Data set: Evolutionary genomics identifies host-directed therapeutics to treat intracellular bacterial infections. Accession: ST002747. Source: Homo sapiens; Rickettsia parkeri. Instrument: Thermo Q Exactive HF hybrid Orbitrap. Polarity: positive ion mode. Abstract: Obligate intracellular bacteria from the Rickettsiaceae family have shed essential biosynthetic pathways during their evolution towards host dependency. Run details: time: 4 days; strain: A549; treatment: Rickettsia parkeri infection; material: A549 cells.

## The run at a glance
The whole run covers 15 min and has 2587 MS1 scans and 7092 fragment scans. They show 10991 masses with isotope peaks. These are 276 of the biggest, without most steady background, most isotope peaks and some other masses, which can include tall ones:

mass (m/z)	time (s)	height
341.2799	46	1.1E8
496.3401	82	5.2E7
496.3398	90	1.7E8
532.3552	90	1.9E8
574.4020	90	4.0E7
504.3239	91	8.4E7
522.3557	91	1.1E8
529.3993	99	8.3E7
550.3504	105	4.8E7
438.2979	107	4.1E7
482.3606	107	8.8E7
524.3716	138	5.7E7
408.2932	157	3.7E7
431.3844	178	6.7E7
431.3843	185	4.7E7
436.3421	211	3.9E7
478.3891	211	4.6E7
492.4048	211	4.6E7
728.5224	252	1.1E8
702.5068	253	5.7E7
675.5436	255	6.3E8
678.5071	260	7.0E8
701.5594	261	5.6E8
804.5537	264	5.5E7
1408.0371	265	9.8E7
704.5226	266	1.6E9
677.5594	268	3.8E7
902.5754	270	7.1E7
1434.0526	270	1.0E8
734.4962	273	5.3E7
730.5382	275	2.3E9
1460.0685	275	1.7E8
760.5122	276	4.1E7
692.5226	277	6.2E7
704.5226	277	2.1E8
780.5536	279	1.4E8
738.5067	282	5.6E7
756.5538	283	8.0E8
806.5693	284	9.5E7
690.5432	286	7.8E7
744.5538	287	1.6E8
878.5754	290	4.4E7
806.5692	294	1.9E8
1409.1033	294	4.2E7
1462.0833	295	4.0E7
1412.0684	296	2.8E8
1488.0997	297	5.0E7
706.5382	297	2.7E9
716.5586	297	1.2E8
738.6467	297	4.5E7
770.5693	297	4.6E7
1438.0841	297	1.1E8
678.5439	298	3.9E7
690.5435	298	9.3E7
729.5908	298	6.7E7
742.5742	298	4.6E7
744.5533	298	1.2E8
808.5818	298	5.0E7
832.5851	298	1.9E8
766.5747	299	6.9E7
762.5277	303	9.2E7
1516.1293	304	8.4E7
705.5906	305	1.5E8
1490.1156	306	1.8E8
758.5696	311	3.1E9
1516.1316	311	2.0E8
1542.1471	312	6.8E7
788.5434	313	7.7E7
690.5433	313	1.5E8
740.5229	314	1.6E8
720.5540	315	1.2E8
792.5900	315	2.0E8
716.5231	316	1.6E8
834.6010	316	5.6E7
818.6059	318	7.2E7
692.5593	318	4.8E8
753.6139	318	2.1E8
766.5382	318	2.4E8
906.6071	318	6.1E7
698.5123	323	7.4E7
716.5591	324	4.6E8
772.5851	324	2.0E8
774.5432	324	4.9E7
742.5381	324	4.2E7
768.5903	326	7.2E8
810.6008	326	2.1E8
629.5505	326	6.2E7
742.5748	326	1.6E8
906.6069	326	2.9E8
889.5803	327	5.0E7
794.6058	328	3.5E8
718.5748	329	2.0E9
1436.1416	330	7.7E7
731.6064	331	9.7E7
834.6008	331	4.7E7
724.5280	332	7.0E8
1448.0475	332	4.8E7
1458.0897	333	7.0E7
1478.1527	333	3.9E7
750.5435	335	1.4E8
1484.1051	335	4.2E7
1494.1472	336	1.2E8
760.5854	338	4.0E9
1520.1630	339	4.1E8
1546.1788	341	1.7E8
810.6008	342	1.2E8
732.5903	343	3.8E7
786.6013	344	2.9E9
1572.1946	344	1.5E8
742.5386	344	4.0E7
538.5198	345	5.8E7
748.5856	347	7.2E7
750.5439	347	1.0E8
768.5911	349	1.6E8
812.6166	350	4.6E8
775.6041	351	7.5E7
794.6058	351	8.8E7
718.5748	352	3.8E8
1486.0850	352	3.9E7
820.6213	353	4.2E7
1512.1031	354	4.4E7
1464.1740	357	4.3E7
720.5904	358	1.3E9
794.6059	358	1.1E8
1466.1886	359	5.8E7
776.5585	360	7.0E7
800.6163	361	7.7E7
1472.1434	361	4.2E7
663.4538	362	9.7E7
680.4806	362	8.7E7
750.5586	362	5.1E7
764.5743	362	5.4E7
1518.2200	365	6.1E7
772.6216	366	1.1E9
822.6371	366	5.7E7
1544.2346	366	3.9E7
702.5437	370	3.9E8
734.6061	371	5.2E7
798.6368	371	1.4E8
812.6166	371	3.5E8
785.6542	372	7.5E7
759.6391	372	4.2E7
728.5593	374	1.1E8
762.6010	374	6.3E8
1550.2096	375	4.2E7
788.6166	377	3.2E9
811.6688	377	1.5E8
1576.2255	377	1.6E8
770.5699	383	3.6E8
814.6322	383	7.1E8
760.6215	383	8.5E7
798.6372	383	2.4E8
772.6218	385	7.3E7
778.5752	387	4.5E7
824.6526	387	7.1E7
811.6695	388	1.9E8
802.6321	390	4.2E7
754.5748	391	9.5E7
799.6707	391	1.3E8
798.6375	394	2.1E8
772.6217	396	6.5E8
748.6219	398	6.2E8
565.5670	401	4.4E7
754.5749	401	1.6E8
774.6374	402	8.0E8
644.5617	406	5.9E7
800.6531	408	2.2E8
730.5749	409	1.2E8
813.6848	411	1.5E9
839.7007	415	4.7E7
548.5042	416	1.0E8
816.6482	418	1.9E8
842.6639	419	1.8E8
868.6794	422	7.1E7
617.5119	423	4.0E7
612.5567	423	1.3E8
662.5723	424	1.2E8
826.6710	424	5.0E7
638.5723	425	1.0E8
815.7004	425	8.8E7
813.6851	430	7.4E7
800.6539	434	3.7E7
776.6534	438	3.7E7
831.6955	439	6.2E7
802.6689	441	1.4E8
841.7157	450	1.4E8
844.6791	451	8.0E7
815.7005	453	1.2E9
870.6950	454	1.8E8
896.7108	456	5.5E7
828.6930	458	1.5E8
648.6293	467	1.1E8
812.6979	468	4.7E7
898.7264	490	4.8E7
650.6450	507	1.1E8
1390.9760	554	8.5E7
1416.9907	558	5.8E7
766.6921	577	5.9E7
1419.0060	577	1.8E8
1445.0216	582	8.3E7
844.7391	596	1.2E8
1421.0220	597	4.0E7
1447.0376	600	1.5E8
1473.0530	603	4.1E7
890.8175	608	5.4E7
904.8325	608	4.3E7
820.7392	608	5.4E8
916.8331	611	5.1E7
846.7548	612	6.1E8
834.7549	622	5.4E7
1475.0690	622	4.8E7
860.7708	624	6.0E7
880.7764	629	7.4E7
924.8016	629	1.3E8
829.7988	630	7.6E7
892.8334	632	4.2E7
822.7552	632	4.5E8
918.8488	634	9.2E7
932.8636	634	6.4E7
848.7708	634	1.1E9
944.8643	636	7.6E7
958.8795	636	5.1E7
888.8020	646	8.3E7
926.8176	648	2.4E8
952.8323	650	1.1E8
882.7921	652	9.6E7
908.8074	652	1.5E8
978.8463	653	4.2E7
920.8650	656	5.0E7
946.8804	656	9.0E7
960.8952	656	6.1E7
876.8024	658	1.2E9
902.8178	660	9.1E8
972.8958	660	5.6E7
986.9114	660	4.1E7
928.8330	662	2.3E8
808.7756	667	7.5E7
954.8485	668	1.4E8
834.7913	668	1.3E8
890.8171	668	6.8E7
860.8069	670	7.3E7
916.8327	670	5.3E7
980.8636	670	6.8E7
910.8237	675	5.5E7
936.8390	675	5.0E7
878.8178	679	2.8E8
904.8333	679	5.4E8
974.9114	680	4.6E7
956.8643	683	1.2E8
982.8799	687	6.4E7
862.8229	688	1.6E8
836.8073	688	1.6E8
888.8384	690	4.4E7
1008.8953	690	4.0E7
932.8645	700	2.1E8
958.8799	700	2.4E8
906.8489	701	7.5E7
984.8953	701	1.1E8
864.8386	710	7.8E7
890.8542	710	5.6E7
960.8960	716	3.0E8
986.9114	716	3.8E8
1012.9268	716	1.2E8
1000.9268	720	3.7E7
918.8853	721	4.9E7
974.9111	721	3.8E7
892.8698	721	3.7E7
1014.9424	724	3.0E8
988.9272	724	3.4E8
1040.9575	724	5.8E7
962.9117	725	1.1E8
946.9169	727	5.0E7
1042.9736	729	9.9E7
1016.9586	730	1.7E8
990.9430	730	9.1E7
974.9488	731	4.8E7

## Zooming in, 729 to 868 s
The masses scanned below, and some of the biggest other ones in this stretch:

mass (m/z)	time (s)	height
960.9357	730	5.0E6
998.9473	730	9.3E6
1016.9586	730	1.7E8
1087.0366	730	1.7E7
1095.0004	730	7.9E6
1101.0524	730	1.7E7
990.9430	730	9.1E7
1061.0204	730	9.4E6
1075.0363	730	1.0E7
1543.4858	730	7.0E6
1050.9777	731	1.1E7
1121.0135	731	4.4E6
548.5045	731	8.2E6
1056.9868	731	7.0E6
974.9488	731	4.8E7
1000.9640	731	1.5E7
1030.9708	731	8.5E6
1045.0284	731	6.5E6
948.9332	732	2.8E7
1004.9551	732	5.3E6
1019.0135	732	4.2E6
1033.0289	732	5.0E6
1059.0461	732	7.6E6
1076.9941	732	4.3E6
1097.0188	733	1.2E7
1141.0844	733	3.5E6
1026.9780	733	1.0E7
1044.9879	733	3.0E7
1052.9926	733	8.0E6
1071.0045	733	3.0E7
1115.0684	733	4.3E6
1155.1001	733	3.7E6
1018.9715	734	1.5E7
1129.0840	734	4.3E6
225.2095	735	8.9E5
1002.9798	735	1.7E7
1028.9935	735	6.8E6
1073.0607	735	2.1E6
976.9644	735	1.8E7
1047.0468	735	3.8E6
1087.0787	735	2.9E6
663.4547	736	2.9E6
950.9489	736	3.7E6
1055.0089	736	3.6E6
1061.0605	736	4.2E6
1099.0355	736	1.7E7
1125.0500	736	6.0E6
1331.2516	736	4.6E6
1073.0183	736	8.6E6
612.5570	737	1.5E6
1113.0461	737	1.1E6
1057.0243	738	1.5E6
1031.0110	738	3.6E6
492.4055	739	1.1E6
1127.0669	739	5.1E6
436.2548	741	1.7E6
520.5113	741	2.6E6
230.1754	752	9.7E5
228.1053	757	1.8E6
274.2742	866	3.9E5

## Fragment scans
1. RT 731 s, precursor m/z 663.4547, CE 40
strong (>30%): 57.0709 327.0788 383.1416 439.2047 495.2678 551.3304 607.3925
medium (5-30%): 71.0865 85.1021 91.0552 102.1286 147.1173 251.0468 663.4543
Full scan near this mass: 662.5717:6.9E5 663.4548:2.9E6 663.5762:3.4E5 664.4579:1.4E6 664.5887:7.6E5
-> Fragments with one fitting formula: 147.1173 C11H15+, 102.1286 C6H16N+, 91.0552 C7H7+, 85.1021 C6H13+, 71.0865 C5H11+.

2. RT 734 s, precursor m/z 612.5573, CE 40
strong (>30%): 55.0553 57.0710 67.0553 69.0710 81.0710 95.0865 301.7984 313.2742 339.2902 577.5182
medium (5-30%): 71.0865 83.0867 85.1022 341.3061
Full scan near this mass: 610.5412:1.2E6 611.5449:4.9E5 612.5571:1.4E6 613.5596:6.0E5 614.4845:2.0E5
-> Composition C37H74NO5+; not identified further.

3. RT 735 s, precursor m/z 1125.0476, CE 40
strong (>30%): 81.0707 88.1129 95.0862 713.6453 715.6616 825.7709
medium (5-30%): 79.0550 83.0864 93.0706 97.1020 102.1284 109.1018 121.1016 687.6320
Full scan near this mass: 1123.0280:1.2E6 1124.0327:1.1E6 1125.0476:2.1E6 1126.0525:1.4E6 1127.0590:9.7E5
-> Fragments with one fitting formula: 121.1016 C9H13+, 109.1018 C8H13+, 102.1284 C6H16N+, 97.1020 C7H13+, 95.0862 C7H11+, 93.0706 C7H9+, 88.1129 C5H14N+, 83.0864 C6H11+, 81.0707 C6H9+, 79.0550 C6H7+.

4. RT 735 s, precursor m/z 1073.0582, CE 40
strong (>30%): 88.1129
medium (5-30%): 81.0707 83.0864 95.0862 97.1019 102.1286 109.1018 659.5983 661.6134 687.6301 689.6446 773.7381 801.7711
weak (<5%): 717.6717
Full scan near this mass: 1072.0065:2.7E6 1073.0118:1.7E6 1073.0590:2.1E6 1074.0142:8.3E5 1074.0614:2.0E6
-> Fragments with one fitting formula: 109.1018 C8H13+, 102.1286 C6H16N+, 97.1019 C7H13+, 95.0862 C7H11+, 88.1129 C5H14N+, 83.0864 C6H11+, 81.0707 C6H9+.

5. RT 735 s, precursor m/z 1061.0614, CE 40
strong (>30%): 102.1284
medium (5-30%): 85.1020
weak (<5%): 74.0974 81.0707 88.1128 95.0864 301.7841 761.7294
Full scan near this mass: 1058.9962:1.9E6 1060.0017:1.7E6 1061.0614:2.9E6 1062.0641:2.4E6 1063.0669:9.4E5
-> Fragments with one fitting formula: 102.1284 C6H16N+, 85.1020 C6H13+.

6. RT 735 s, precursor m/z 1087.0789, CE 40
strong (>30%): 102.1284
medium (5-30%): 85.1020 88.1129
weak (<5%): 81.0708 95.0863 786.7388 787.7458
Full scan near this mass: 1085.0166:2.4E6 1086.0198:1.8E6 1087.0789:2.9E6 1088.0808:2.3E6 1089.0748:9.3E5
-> Fragments with one fitting formula: 102.1284 C6H16N+, 88.1129 C5H14N+, 85.1020 C6H13+.

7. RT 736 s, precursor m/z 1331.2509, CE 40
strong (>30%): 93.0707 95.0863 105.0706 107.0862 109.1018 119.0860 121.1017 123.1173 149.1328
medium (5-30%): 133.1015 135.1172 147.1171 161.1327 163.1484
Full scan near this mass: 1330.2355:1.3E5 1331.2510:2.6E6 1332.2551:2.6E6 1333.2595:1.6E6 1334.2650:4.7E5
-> Fragments with one fitting formula: 135.1172 C10H15+, 133.1015 C10H13+, 123.1173 C9H15+, 121.1017 C9H13+, 119.0860 C9H11+, 109.1018 C8H13+, 107.0862 C8H11+, 105.0706 C8H9+, 95.0863 C7H11+, 93.0707 C7H9+.

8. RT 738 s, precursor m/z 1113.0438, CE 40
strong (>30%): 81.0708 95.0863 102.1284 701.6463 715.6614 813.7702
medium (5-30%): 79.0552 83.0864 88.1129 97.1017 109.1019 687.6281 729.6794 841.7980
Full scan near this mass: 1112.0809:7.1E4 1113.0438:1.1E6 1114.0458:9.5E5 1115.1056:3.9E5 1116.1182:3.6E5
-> Fragments with one fitting formula: 109.1019 C8H13+, 102.1284 C6H16N+, 97.1017 C7H13+, 95.0863 C7H11+, 88.1129 C5H14N+, 83.0864 C6H11+, 81.0708 C6H9+, 79.0552 C6H7+.

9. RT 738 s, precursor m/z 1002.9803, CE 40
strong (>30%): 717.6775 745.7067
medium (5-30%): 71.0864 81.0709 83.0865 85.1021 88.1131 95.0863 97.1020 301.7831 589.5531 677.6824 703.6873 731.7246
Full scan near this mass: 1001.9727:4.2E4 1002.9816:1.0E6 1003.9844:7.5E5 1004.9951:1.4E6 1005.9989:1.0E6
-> Tentative composition C65H128NO5+.

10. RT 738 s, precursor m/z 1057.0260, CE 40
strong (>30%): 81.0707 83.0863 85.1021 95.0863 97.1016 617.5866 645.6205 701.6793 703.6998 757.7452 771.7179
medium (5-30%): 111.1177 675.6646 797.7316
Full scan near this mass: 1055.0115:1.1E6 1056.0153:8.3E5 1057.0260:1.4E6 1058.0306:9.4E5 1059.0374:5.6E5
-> Likely formula C69H130O5 ([M+NH4]+, ion C69H134NO5+).
Peaks: m/z 81.0707 C6H9+; m/z 83.0863 C6H11+; m/z 85.1021 C6H13+; m/z 95.0863 C7H11+; m/z 97.1016 C7H13+; m/z 111.1177 C8H15+; m/z 645.6205 C43H81O3+; m/z 703.6998 C47H91O3+

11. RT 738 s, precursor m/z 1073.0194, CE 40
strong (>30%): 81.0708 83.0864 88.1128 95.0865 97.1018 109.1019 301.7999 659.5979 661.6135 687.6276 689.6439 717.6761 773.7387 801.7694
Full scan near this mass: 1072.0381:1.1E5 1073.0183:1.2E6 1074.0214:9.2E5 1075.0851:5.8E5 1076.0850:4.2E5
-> Tentative composition C69H134NO6+. A better scan would help confirm this.

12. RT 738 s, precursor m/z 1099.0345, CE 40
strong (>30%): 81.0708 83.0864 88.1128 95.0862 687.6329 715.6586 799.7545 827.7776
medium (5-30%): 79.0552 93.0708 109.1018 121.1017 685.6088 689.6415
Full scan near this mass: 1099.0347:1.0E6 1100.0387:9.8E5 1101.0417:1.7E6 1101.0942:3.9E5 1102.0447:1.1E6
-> Tentative composition C71H136NO6+. A better scan would help confirm this.
Peaks: m/z 79.0552 C6H7+; m/z 81.0708 C6H9+; m/z 83.0864 C6H11+; m/z 93.0708 C7H9+; m/z 95.0862 C7H11+; m/z 109.1018 C8H13+; m/z 121.1017 C9H13+; m/z 687.6329 C45H83O4+; m/z 827.7776 C54H101NO4+•

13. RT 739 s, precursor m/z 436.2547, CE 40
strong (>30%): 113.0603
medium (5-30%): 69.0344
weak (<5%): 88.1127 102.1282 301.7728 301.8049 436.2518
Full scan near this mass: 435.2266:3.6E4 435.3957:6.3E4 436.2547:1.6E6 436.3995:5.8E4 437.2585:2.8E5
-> Tentatively C=C(C)C(=O)OCCOCCOCCOCCOCCOCCOC(=O)C(=C)C (C20H34O9, [M+NH4]+).
Peaks: m/z 69.0344 C4H5O+; m/z 113.0603 C6H9O2+; m/z 436.2518 C20H38NO9+ (precursor)
Possible structures for C20H34O9 [M+NH4]+ (probability): C=C(C)C(=O)OCCOCCOCCOCCOCCOCCOC(=O)C(=C)C: 68%; other: 32%

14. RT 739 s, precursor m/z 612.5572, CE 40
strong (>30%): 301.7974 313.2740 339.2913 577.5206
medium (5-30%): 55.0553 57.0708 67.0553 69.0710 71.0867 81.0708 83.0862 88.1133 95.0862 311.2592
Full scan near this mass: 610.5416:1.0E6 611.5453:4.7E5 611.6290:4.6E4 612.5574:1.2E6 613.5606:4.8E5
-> Composition C37H74NO5+; not identified further.
Peaks: m/z 55.0553 C4H7+; m/z 57.0708 C4H9+; m/z 67.0553 C5H7+; m/z 69.0710 C5H9+; m/z 71.0867 C5H11+; m/z 81.0708 C6H9+; m/z 83.0862 C6H11+; m/z 95.0862 C7H11+; m/z 311.2592 C19H35O3+; m/z 339.2913 C21H39O3+

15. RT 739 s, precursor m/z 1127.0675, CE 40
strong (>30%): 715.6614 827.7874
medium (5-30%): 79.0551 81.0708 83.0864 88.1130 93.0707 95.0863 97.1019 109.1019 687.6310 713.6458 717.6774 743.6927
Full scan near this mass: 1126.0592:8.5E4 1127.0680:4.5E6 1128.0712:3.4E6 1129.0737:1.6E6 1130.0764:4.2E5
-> Tentative composition C73H140NO6+.

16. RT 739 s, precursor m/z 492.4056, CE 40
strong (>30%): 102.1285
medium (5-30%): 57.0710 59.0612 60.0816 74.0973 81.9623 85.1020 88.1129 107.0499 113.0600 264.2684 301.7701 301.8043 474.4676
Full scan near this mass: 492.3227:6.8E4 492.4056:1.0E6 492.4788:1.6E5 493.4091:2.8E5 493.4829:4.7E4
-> Tentative composition C30H54NO4+.
Peaks: m/z 57.0710 C4H9+; m/z 85.1020 C6H13+; m/z 107.0499 C7H7O+; m/z 113.0600 C6H9O2+

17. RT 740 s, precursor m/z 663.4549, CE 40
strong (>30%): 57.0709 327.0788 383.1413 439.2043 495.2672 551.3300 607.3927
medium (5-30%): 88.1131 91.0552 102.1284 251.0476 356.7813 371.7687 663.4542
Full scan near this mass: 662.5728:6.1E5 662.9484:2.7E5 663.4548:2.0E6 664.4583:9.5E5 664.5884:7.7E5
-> Fragments with one fitting formula: 102.1284 C6H16N+, 91.0552 C7H7+, 88.1131 C5H14N+.

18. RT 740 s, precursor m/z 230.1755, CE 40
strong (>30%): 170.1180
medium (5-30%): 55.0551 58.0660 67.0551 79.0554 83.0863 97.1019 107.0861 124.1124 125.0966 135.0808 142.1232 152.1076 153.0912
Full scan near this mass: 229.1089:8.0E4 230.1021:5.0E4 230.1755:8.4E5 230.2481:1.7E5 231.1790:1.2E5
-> Likely formula C12H23NO3 ([M+H]+, ion C12H24NO3+).
Peaks: m/z 55.0551 C4H7+; m/z 58.0660 C3H8N+; m/z 67.0551 C5H7+; m/z 79.0554 C6H7+; m/z 83.0863 C6H11+; m/z 97.1019 C7H13+; m/z 107.0861 C8H11+; m/z 124.1124 C8H14N+; m/z 125.0966 C8H13O+; m/z 135.0808 C9H11O+; m/z 142.1232 C8H16NO+ loss of C4H8O2; m/z 152.1076 C9H14NO+; m/z 153.0912 C9H13O2+; m/z 170.1180 C9H16NO2+ loss of C3H8O

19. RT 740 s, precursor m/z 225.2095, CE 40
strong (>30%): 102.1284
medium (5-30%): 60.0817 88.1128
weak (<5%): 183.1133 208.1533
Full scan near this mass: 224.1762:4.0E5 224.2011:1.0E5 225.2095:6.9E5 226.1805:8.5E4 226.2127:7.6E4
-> Fragments with one fitting formula: 102.1284 C6H16N+, 88.1128 C5H14N+, 60.0817 C3H10N+.

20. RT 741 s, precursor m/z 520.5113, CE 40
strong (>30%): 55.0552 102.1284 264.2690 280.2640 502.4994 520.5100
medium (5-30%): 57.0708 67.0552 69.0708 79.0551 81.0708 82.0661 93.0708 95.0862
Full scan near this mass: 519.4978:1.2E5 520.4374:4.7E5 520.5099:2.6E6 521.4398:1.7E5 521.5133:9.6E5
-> Composition C34H66NO2+; not identified further.
Peaks: m/z 55.0552 C4H7+; m/z 57.0708 C4H9+; m/z 67.0552 C5H7+; m/z 69.0708 C5H9+; m/z 79.0551 C6H7+; m/z 81.0708 C6H9+; m/z 82.0661 C5H8N+; m/z 93.0708 C7H9+; m/z 95.0862 C7H11+; m/z 102.1284 C6H16N+; m/z 520.5100 C34H66NO2+ (precursor)

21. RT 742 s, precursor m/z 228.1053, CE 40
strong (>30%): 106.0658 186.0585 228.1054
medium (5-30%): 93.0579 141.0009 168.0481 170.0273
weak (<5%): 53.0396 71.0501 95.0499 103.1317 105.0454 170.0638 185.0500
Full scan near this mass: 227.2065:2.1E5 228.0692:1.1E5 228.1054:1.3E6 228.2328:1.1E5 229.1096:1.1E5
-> Reads as metal adduct ion.

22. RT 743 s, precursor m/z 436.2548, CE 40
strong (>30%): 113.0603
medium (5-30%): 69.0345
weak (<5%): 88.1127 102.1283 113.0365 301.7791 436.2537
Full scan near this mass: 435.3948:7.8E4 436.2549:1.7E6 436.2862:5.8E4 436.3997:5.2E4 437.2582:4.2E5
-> Tentatively C=C(C)C(=O)OCCOCCOCCOCCOCCOCCOC(=O)C(=C)C (C20H34O9, [M+NH4]+). Likely class: Carboxylic acids and derivatives.
Peaks: m/z 69.0345 C4H5O+; m/z 113.0603 C6H9O2+; m/z 436.2537 C20H38NO9+ (precursor)
Possible structures for C20H34O9 [M+NH4]+ (probability): C=C(C)C(=O)OCCOCCOCCOCCOCCOCCOC(=O)C(=C)C: 68%; other: 32%

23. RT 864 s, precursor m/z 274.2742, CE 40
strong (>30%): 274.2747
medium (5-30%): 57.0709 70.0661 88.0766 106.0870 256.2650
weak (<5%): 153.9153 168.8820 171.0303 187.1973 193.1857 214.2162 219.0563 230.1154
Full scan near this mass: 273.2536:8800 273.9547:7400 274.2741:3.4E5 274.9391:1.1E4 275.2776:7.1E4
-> Likely formula C16H35NO2 ([M+H]+, ion C16H36NO2+).
Peaks: m/z 57.0709 C4H9+; m/z 70.0661 C4H8N+; m/z 88.0766 C4H10NO+; m/z 106.0870 C4H12NO2+; m/z 256.2650 C16H34NO+ loss of H2O; m/z 274.2747 C16H36NO2+ (precursor)
Possible structures (probability): Lauryldiethanolamine, CCCCCCCCCCCCN(CCO)CCO as [M+H]+: 33%; Palmitic acid, CCCCCCCCCCCCCCCC(=O)O as [M+NH4]+: 10%; other: 57%

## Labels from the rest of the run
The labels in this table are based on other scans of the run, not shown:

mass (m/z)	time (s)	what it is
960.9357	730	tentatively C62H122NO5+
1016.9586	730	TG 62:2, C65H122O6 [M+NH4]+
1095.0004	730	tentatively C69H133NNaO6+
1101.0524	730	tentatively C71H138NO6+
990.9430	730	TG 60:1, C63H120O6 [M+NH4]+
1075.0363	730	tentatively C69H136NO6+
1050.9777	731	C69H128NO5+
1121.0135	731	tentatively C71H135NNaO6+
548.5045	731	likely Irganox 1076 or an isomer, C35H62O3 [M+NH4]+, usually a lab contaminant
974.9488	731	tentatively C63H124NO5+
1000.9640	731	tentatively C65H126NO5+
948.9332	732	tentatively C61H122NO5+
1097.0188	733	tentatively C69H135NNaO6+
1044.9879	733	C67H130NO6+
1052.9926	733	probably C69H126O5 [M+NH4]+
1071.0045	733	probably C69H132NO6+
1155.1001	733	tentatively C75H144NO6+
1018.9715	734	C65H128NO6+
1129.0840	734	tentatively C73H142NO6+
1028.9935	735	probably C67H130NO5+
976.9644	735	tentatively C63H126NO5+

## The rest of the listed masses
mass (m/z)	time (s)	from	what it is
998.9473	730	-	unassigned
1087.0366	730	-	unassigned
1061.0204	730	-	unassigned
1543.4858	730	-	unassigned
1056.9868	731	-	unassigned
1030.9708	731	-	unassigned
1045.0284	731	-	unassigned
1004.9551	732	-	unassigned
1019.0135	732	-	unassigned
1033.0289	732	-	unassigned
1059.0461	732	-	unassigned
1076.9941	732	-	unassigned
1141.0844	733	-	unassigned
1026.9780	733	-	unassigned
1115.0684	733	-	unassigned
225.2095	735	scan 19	unassigned
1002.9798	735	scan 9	tentatively C65H128NO5+
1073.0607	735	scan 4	unassigned
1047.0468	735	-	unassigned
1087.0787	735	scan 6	unassigned
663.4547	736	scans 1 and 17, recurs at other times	unassigned (perhaps background, or a peak's tail)
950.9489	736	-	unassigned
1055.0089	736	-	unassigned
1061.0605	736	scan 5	unassigned
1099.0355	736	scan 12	tentatively C71H136NO6+
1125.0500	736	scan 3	unassigned
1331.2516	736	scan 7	unassigned
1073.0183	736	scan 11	tentatively C69H134NO6+
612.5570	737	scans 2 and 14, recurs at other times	probably C37H74NO5+ (perhaps background, or a peak's tail)
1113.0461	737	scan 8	unassigned
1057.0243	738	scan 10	probably C69H130O5 [M+NH4]+
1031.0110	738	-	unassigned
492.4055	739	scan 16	tentatively C30H54NO4+
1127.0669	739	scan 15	tentatively C73H140NO6+
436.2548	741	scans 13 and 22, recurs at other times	tentatively C=C(C)C(=O)OCCOCCOCCOCCOCCOCCOC(=O)C(=C)C, C20H34O9 [M+NH4]+, usually a lab contaminant (perhaps background, or a peak's tail)
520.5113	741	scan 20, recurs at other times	C34H66NO2+ (perhaps background, or a peak's tail)
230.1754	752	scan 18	probably C12H23NO3 [M+H]+
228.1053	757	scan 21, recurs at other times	probably a metal adduct ion (perhaps background, or a peak's tail)
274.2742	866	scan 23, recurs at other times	probably C16H35NO2 [M+H]+ (perhaps background, or a peak's tail)